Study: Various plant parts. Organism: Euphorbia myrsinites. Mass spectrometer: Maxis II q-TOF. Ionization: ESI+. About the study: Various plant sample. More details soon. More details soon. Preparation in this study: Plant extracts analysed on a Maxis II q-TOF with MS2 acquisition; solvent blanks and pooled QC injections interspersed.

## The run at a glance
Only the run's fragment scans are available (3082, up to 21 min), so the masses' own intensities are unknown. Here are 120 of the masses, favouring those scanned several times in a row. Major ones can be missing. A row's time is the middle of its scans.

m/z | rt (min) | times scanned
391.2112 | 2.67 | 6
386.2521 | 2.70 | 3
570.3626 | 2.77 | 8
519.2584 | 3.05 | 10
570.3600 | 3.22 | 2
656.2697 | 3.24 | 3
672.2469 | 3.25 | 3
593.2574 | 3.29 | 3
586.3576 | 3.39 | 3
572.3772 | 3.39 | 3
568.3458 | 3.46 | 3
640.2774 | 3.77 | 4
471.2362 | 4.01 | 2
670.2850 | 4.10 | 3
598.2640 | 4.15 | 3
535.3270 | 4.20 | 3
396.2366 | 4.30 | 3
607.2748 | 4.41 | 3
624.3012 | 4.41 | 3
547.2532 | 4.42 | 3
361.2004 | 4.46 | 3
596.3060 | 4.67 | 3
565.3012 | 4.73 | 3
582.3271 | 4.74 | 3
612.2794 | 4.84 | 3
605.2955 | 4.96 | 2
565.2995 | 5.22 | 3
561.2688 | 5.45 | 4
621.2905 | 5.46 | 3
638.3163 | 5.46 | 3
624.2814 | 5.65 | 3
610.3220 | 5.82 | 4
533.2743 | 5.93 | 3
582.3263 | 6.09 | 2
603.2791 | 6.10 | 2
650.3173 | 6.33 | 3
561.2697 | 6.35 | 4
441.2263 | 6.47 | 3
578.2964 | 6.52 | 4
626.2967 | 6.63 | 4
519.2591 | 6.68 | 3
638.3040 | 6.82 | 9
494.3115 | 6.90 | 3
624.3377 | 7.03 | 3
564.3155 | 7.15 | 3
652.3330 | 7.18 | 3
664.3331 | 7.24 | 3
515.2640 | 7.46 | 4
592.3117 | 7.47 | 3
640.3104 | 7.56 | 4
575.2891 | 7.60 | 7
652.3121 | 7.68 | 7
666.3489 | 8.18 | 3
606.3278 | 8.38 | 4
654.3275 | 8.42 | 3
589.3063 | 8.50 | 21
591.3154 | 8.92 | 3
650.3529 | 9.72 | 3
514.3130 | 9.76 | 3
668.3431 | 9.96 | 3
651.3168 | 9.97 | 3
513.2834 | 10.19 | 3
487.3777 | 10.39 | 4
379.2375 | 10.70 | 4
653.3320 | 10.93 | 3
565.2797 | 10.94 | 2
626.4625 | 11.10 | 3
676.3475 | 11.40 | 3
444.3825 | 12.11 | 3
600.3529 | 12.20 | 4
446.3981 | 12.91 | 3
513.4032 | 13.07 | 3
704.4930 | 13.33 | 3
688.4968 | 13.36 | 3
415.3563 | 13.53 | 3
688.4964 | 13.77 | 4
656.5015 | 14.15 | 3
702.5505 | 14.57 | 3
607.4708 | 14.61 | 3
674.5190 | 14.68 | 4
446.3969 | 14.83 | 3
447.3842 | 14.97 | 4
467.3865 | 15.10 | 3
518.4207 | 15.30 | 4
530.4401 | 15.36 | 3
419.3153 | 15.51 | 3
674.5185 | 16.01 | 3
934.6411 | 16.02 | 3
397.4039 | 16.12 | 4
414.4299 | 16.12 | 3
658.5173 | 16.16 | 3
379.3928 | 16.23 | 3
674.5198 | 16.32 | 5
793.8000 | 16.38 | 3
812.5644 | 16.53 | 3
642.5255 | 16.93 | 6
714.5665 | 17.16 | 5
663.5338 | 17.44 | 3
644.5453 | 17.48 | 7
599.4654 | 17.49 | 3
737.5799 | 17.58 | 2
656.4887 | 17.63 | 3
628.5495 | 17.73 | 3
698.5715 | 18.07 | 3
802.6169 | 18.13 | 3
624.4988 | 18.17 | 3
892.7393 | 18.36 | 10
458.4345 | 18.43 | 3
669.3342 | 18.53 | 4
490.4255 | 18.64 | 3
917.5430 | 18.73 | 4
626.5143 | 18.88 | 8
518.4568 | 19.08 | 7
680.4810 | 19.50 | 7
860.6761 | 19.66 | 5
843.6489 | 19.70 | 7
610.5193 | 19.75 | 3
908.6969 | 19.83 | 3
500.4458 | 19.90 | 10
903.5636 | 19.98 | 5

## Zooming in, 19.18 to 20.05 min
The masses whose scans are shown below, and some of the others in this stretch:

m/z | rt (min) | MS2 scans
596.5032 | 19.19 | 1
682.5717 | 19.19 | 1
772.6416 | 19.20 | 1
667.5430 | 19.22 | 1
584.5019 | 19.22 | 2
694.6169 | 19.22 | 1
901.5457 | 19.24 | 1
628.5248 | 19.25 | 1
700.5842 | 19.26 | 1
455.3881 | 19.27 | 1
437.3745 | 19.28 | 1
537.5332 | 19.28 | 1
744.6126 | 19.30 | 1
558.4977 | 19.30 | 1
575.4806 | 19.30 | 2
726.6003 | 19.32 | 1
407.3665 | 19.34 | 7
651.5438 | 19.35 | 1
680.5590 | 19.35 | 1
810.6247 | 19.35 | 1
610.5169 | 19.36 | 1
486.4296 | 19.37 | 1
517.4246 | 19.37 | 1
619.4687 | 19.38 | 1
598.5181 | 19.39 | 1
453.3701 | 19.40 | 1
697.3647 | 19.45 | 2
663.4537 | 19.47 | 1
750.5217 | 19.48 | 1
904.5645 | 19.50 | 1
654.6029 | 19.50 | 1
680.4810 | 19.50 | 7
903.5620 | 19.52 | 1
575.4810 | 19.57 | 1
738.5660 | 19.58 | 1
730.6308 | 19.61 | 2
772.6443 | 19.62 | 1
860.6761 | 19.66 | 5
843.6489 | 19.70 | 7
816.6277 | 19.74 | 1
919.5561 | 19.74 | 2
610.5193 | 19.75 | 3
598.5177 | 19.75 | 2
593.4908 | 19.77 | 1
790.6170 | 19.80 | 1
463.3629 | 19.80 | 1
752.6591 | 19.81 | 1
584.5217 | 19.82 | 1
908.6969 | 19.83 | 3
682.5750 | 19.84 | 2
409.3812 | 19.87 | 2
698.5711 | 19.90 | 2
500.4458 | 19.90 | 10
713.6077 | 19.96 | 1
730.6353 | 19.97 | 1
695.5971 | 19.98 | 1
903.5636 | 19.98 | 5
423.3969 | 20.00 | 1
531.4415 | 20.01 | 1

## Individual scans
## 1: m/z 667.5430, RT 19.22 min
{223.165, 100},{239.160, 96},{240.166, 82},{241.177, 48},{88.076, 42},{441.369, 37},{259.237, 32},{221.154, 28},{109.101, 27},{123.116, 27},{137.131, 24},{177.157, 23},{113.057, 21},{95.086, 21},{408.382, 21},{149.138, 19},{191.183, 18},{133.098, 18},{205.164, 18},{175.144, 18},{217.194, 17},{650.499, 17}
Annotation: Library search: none. No confident formula. By mass alone: 137.131 C10H17+, 123.116 C9H15+, 109.101 C8H13+, 95.086 C7H11+.

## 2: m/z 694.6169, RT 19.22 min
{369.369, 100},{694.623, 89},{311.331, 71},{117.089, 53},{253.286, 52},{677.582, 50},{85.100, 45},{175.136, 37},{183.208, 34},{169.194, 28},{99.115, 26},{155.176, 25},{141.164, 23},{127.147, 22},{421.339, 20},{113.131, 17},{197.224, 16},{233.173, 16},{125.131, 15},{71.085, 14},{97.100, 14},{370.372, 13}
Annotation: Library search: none. No confident formula. By mass alone: 169.194 C12H25+, 127.147 C9H19+, 125.131 C9H17+, 113.131 C8H17+, 85.100 C6H13+, 71.085 C5H11+.

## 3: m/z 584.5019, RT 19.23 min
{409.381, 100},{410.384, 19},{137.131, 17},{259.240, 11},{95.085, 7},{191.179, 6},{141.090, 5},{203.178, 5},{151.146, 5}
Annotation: Likely formula C38H62O3 ([M+NH4]+, ion C38H66NO3+). Estimated probability 0.79. Likely class: Prenol lipids.
Fragment ions:
95.085 = C7H11+
137.131 = C10H17+
141.090 = C8H13O2+
191.179 = C14H23+
203.178 = C15H23+
259.240 = C19H31+
409.381 = C30H49+

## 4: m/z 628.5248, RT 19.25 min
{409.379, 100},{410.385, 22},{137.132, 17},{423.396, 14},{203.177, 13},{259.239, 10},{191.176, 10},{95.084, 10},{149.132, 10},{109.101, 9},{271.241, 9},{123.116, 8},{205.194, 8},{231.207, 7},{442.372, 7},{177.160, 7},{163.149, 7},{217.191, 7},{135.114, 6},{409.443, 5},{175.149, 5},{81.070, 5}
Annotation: Likely formula C40H66O4 ([M+NH4]+, ion C40H70NO4+). A better scan would help confirm this. Estimated probability 0.75.
Fragment ions:
81.070 = C6H9+
109.101 = C8H13+
123.116 = C9H15+
137.132 = C10H17+
205.194 = C15H25+
271.241 = C20H31+
409.379 = C30H49+
423.396 = C31H51+

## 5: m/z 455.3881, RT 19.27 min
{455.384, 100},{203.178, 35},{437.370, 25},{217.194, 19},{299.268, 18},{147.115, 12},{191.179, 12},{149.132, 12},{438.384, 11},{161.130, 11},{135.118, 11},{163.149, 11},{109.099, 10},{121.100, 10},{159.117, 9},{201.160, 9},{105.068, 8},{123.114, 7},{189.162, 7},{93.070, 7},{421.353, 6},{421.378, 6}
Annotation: The ion is C31H51O2+. Estimated probability 0.99.
Possible structures for C31H50O2 [M+H]+ (probability):
C=C(C)C1CCC2(C3CO3)CCC3(C)C(CCC4C5(C)CCC(O)C(C)(C)C5CCC43C)C12: 4%
C=C(C)C1CCC2(C(C)=O)CCC3(C)C(CCC4C5(C)CCC(O)C(C)(C)C5CCC43C)C12: 4%
C=C(C)C1CCC2(C)CCC3(C=O)C(CCC4C5(C)CCC(C)C(C)(CO)C5CCC43C)C12: 3%
other: 89%
Fragment ions:
93.070 = C7H9+
105.068 = C8H9+
147.115 = C11H15+
159.117 = C12H15+
191.179 = C14H23+
203.178 = C15H23+
217.194 = C16H25+
438.384 = C31H50O+•
455.384 = C31H51O2+ (precursor)

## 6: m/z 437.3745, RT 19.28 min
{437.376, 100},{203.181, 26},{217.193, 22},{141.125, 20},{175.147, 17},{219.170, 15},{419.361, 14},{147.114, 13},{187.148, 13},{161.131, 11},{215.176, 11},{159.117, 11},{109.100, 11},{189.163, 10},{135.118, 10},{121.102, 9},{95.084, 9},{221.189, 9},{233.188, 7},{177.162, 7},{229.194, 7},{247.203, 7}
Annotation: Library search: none. No confident formula. By mass alone: 109.100 C8H13+.

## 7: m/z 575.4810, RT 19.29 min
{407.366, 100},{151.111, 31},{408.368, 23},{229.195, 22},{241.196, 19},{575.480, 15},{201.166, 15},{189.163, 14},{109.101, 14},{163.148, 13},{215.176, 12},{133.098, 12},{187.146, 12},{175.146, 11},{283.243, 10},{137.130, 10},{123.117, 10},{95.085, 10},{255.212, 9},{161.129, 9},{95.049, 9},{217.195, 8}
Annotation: The ion is C40H63O2+. Estimated probability 0.91.
Fragment ions:
95.049 = C6H7O+
95.085 = C7H11+
109.101 = C8H13+
123.117 = C9H15+
151.111 = C10H15O+
163.148 = C12H19+
189.163 = C14H21+
217.195 = C16H25+
229.195 = C17H25+
407.366 = C30H47+
575.480 = C40H63O2+ (precursor)

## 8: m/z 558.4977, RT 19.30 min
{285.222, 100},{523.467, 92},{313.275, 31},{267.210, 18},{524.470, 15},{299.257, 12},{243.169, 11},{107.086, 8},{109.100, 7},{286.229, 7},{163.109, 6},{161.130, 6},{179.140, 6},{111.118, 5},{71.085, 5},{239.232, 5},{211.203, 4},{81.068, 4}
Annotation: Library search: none. No confident formula. By mass alone: 109.100 C8H13+, 107.086 C8H11+, 71.085 C5H11+.

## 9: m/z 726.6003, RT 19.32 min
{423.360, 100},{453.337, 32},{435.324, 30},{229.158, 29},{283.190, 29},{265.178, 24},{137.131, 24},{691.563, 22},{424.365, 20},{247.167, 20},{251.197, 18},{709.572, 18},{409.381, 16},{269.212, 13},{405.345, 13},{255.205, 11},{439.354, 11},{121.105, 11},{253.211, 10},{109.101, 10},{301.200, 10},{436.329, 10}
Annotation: Best ion formula, uncertain: C46H80NO5+. Estimated probability 0.81.
Possible structures for C46H76O5 [M+NH4]+ (probability):
C=C(C)C12CC(OC(=O)CCCCCCCCCCCCCCC)C3(CCC4(C)C(CCC5C6(C)CCC(O)C(C)(C)C6CCC54C)C13)C(=O)O2: 13%
C=C(C)C1C2OC(=O)C3(CCC4(C)C(CCC5C6(C)CCC(O)C(C)(C)C6CCC54C)C13)C2OC(=O)CCCCCCCCCCCCCCC: 4%
other: 83%
Fragment ions:
109.101 = C8H13+
229.158 = C16H21O+
247.167 = C16H23O2+
265.178 = C16H25O3+
269.212 = C19H27N+•
283.190 = C16H27O4+
301.200 = C16H29O5+
409.381 = C30H49+
423.360 = C30H47O+
439.354 = C30H47O2+
691.563 = C46H75O4+ (loss of H2O + NH3)
709.572 = C46H77O5+ (loss of NH3)

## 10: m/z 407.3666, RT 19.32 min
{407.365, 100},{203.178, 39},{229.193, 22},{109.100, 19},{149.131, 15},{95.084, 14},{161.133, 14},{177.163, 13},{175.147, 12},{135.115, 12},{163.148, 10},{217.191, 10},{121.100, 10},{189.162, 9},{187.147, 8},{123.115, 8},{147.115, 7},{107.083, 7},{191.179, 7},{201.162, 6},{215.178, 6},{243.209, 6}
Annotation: The ion is C30H47+. Estimated probability 0.96.
Possible structures for C30H50O2 [M+H-2H2O]+ (probability):
Betulin, C=C(C)C1CCC2(CO)CCC3(C)C(CCC4C5(C)CCC(O)C(C)(C)C5CCC43C)C12: 13%
other: 87%
Fragment ions:
109.100 = C8H13+
123.115 = C9H15+
147.115 = C11H15+
163.148 = C12H19+
175.147 = C13H19+
177.163 = C13H21+
187.147 = C14H19+
191.179 = C14H23+
203.178 = C15H23+
215.178 = C16H23+
229.193 = C17H25+
243.209 = C18H27+
407.365 = C30H47+ (precursor)

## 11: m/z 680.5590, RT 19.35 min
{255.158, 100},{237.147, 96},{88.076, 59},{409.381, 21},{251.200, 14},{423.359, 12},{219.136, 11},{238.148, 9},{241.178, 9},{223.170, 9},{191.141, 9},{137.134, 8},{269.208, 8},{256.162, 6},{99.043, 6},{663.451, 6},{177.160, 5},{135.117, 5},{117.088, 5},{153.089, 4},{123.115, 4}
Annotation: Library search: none. No confident formula. By mass alone: 135.117 C10H15+, 88.076 C4H10NO+.

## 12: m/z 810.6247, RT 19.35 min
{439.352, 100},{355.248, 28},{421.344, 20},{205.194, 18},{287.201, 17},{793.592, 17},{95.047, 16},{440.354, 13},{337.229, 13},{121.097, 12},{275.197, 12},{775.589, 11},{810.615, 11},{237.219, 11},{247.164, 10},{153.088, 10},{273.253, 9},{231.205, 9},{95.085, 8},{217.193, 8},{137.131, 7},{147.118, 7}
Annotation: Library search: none. No confident formula. Mass differences fit H2O + NH3 to 775.589. By mass alone: 137.131 C10H17+, 95.085 C7H11+.

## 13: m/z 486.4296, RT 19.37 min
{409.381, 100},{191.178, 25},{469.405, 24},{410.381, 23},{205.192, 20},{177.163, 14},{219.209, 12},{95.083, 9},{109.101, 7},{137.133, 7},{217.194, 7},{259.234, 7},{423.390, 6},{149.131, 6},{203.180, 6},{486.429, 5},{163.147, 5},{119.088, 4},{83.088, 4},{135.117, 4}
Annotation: Likely formula C32H52O2 ([M+NH4]+, ion C32H56NO2+). Estimated probability 0.92. Likely class: Prenol lipids.
Possible structures for C32H52O2 [M+NH4]+ (probability):
lupeol acetate, C=C(C)C1CCC2(C)CCC3(C)C(CCC4C5(C)CCC(OC(C)=O)C(C)(C)C5CCC43C)C12: 18%
taraxasterol acetate, C=C1CCC2(C)CCC3(C)C(CCC4C5(C)CCC(OC(C)=O)C(C)(C)C5CCC43C)C2C1C: 12%
Germanicol acetate, CC(=O)OC1CCC2(C)C(CCC3(C)C2CCC2C4=CC(C)(C)CCC4(C)CCC23C)C1(C)C: 9%
other: 61%
Fragment ions:
109.101 = C8H13+
135.117 = C10H15+
163.147 = C12H19+
177.163 = C13H21+
191.178 = C14H23+
203.180 = C15H23+
217.194 = C16H25+
219.209 = C16H27+
409.381 = C30H49+ (loss of C2H7NO2)
486.429 = C32H56NO2+ (precursor)

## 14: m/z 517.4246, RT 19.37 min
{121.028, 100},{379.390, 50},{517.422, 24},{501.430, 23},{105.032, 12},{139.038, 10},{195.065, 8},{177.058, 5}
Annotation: Best ion formula, uncertain: C33H57O4+. Estimated probability 0.57.
Fragment ions:
121.028 = C7H5O2+
139.038 = C7H7O3+
195.065 = C10H11O4+
379.390 = C26H51O+
517.422 = C33H57O4+ (precursor)

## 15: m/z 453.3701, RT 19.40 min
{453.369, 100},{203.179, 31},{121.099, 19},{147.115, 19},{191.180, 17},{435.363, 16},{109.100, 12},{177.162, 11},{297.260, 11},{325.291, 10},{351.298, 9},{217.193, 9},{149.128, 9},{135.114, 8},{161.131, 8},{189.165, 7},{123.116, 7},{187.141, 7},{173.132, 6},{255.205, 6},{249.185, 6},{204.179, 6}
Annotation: The ion is C31H49O2+.

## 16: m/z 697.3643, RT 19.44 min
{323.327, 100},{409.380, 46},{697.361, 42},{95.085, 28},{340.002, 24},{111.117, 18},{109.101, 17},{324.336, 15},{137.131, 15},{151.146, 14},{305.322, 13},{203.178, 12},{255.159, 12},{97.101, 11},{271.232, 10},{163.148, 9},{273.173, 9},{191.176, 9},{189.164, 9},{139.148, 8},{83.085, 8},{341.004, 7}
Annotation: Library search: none. No confident formula. By mass alone: 163.148 C12H19+, 139.148 C10H19+, 137.131 C10H17+, 111.117 C8H15+, 109.101 C8H13+, 97.101 C7H13+, 95.085 C7H11+, 83.085 C6H11+.

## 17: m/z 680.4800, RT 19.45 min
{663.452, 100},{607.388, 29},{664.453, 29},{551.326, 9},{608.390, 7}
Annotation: Likely Tris(2,4-di-tert-butylphenyl)phosphate, CC(C)(C)c1ccc(OP(=O)(Oc2ccc(C(C)(C)C)cc2C(C)(C)C)Oc2ccc(C(C)(C)C)cc2C(C)(C)C)c(C(C)(C)C)c1 (C42H63O4P, [M+NH4]+). Estimated probability 0.73. Likely class: Organic phosphoric acids and derivatives. A better scan would help confirm this.
Possible structures for C42H63O4P [M+NH4]+ (probability):
Tris(2,4-di-tert-butylphenyl)phosphate, CC(C)(C)c1ccc(OP(=O)(Oc2ccc(C(C)(C)C)cc2C(C)(C)C)Oc2ccc(C(C)(C)C)cc2C(C)(C)C)c(C(C)(C)C)c1: 73%
other: 27%
Fragment ions:
551.326 = C34H48O4P+
607.388 = C38H56O4P+ (loss of C4H11N)
663.452 = C42H64O4P+ (loss of NH3)

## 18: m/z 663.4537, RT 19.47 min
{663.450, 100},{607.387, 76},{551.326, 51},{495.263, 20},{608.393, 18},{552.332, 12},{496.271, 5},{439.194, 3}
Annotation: Appears at about the same time as scan 17, and together they fit one molecule, C42H63O4P, as [M+NH4]+ there and [M+H]+ here. Tentative: Tris(2,4-di-tert-butylphenyl)phosphate (C42H63O4P, [M+H]+), CC(C)(C)c1ccc(OP(=O)(Oc2ccc(C(C)(C)C)cc2C(C)(C)C)Oc2ccc(C(C)(C)C)cc2C(C)(C)C)c(C(C)(C)C)c1, or a close isomer. Class: Organic phosphoric acids and derivatives.
Fragment ions:
495.263 = C30H40O4P+
551.326 = C34H48O4P+
607.387 = C38H56O4P+ (loss of C4H8)
663.450 = C42H64O4P+ (precursor)

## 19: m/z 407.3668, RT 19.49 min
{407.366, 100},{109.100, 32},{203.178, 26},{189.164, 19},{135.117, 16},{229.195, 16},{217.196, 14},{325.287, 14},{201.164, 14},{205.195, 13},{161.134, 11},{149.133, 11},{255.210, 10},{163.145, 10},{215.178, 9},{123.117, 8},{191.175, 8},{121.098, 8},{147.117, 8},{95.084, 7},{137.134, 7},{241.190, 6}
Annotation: The ion is C30H47+. Estimated probability 0.96.
Possible structures for C30H50O2 [M+H-2H2O]+ (probability):
Betulin, C=C(C)C1CCC2(CO)CCC3(C)C(CCC4C5(C)CCC(O)C(C)(C)C5CCC43C)C12: 13%
other: 87%
Fragment ions:
109.100 = C8H13+
123.117 = C9H15+
135.117 = C10H15+
147.117 = C11H15+
189.164 = C14H21+
201.164 = C15H21+
203.178 = C15H23+
205.195 = C15H25+
215.178 = C16H23+
229.195 = C17H25+
255.210 = C19H27+
325.287 = C24H37+ (loss of C6H10)
407.366 = C30H47+ (precursor)

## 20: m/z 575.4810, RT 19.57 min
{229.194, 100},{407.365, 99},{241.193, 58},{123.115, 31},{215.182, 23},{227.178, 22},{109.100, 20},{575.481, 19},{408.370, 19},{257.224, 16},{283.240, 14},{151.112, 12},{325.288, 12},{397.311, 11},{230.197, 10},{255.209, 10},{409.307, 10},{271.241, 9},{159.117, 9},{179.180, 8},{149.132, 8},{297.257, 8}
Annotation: The ion is C40H63O2+. Estimated probability 0.91.
Fragment ions:
109.100 = C8H13+
179.180 = C13H23+
227.178 = C17H23+
229.194 = C17H25+
241.193 = C18H25+
255.209 = C19H27+
257.224 = C19H29+
271.241 = C20H31+
283.240 = C21H31+
297.257 = C22H33+
325.288 = C24H37+
407.365 = C30H47+
409.307 = C28H41O2+
575.481 = C40H63O2+ (precursor)

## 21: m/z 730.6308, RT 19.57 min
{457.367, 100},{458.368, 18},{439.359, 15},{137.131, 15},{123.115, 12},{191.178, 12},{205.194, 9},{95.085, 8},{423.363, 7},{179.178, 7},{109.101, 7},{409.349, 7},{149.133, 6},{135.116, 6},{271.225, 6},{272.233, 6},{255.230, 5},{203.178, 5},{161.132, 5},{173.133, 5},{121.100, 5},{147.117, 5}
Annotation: Likely formula C46H80O5 ([M+NH4]+, ion C46H84NO5+). Estimated probability 0.76.
Fragment ions:
95.085 = C7H11+
109.101 = C8H13+
135.116 = C10H15+
137.131 = C10H17+
147.117 = C11H15+
173.133 = C13H17+
179.178 = C13H23+
191.178 = C14H23+
203.178 = C15H23+
205.194 = C15H25+
255.230 = C16H31O2+
271.225 = C16H31O3+
457.367 = C30H49O3+

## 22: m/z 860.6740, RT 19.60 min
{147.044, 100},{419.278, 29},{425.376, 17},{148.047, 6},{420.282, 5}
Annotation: Best ion formula, uncertain: C55H90NO6+. Estimated probability 0.65. Likely class: Prenol lipids.
Fragment ions:
147.044 = C9H7O2+
419.278 = C25H39O5+
425.376 = C30H49O+

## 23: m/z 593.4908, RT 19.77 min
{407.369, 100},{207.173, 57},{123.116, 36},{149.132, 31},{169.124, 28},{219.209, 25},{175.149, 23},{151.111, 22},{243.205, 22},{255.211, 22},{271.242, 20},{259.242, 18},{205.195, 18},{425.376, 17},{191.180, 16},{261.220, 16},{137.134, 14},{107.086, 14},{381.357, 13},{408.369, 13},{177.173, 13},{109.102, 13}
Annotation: Best ion formula, uncertain: C40H65O3+.

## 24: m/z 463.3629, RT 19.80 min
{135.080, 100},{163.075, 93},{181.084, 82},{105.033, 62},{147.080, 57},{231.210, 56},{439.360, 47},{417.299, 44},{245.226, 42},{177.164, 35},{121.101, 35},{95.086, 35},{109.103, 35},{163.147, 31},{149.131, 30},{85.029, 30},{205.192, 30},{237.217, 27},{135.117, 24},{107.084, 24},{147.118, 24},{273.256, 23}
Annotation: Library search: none. Candidate ion formulas, none certain: C26H47N4O3+ 0.17. By mass alone: 163.147 C12H19+, 135.117 C10H15+, 135.080 C9H11O+, 95.086 C7H11+, 85.029 C4H5O2+.

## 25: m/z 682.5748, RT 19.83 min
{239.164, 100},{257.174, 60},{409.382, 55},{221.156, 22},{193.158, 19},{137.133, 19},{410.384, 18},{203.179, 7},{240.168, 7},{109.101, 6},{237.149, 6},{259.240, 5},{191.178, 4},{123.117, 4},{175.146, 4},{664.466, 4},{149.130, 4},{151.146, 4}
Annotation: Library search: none. No confident formula. By mass alone: 137.133 C10H17+, 109.101 C8H13+.

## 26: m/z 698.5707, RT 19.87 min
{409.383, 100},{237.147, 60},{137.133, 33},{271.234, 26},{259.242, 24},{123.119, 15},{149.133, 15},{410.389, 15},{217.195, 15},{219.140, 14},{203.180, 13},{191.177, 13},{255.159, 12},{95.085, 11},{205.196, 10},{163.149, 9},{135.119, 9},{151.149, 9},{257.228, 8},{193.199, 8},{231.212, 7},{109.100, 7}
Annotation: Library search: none. No confident formula. By mass alone: 109.100 C8H13+, 95.085 C7H11+.

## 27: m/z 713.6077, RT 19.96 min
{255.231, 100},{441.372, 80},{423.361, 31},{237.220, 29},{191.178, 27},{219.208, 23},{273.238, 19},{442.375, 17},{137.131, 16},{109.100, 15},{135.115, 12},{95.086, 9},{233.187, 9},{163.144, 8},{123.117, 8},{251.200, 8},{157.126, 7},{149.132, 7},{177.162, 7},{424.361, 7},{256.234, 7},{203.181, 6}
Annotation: Best ion formula, uncertain: C46H81O5+. Estimated probability 0.66.
Fragment ions:
95.086 = C7H11+
109.100 = C8H13+
123.117 = C9H15+
137.131 = C10H17+
177.162 = C13H21+
191.178 = C14H23+
237.220 = C16H29O+
251.200 = C16H27O2+
255.231 = C16H31O2+
423.361 = C30H47O+
441.372 = C30H49O2+

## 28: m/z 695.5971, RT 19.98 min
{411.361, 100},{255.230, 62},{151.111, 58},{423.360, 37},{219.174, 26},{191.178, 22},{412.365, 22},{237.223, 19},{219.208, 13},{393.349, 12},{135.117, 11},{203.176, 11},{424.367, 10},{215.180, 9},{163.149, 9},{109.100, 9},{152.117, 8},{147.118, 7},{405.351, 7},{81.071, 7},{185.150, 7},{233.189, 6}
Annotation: Best ion formula, uncertain: C46H79O4+. Estimated probability 0.54.
Fragment ions:
109.100 = C8H13+
151.111 = C10H15O+
191.178 = C14H23+
219.174 = C15H23O+
233.189 = C16H25O+
255.230 = C16H31O2+
393.349 = C29H45+
405.351 = C30H45+
411.361 = C29H47O+
423.360 = C30H47O+

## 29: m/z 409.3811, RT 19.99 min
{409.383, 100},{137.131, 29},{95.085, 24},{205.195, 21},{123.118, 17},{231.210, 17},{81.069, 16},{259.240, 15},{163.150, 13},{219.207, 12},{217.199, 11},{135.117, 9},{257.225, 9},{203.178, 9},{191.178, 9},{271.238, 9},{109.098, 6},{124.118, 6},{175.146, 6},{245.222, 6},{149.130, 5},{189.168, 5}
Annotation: The ion is C30H49+. Estimated probability 1.00.
Fragment ions:
81.069 = C6H9+
95.085 = C7H11+
135.117 = C10H15+
137.131 = C10H17+
191.178 = C14H23+
203.178 = C15H23+
205.195 = C15H25+
231.210 = C17H27+
257.225 = C19H29+
259.240 = C19H31+
409.383 = C30H49+ (precursor)

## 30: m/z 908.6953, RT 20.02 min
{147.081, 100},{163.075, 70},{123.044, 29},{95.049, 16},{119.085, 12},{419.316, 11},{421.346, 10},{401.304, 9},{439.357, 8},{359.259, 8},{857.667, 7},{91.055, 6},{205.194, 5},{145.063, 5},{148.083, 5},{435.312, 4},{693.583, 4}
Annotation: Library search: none. No confident formula. By mass alone: 123.044 C7H7O2+, 119.085 C9H11+, 91.055 C7H7+.

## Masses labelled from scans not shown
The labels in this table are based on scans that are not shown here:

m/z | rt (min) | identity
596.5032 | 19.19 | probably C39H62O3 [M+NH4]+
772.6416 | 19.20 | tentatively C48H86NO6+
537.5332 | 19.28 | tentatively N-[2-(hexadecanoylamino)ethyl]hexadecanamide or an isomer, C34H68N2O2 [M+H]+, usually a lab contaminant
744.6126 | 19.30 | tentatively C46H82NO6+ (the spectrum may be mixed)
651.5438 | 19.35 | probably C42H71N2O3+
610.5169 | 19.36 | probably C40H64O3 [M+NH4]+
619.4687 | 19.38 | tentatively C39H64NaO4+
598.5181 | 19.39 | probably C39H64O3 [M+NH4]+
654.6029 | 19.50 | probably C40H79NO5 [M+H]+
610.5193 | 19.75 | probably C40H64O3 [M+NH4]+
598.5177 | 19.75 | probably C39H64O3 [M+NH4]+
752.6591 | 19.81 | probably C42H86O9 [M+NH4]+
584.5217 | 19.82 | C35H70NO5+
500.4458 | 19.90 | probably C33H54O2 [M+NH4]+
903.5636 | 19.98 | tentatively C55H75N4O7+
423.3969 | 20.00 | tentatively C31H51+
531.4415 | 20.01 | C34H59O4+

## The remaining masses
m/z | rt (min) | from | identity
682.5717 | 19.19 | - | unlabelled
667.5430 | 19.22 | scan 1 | unlabelled
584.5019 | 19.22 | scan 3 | probably C38H62O3 [M+NH4]+
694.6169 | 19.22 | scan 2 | unlabelled
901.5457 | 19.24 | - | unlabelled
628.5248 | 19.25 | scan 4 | probably C40H66O4 [M+NH4]+
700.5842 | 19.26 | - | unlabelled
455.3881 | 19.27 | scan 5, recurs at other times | C31H51O2+ (perhaps background, or a peak's tail)
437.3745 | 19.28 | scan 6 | unlabelled
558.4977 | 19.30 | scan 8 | unlabelled
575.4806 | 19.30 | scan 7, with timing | probably [M+H-H2O]+ of the molecule that gives 610.5169 (C40H64O3)
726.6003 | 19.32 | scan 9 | tentatively C46H80NO5+
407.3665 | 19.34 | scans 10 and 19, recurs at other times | C30H47+ (perhaps background, or a peak's tail)
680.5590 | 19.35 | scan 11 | unlabelled
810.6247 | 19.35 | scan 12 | unlabelled
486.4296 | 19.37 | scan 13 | probably C32H52O2 [M+NH4]+
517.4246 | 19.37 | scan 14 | tentatively C33H57O4+
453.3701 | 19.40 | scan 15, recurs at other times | probably C31H49O2+ (perhaps background, or a peak's tail)
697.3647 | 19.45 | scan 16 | unlabelled
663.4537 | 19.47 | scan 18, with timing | probably [M+H]+ of the molecule that gives 680.4810 (likely Tris(2,4-di-tert-butylphenyl)phosphate), usually a lab contaminant
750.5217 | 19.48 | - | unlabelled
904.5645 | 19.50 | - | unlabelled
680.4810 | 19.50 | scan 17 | likely Tris(2,4-di-tert-butylphenyl)phosphate, C42H63O4P [M+NH4]+, usually a lab contaminant
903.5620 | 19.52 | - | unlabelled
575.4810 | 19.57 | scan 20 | C40H63O2+
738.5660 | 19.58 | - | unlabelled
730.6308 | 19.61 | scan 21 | probably C46H80O5 [M+NH4]+
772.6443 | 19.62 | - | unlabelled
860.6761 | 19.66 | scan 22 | tentatively C55H90NO6+
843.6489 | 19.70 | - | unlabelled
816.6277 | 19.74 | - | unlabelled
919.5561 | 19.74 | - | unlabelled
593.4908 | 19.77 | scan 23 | tentatively C40H65O3+
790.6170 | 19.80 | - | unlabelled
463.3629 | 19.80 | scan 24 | unlabelled
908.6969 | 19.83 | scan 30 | unlabelled
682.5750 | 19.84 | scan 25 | unlabelled
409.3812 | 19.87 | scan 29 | C30H49+
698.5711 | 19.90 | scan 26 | unlabelled
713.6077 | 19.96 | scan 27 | tentatively C46H81O5+
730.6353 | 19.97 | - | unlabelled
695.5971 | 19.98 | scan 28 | tentatively C46H79O4+

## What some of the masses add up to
- At 19.36 min, 2 masses probably come from one molecule, C40H64O3: 610.5169 [M+NH4]+ and 575.4806 [M+H-H2O]+.
- At 19.50 min, 2 masses probably come from one molecule, likely Tris(2,4-di-tert-butylphenyl)phosphate (C42H63O4P), usually a lab contaminant: 680.4810 [M+NH4]+ and 663.4537 [M+H]+.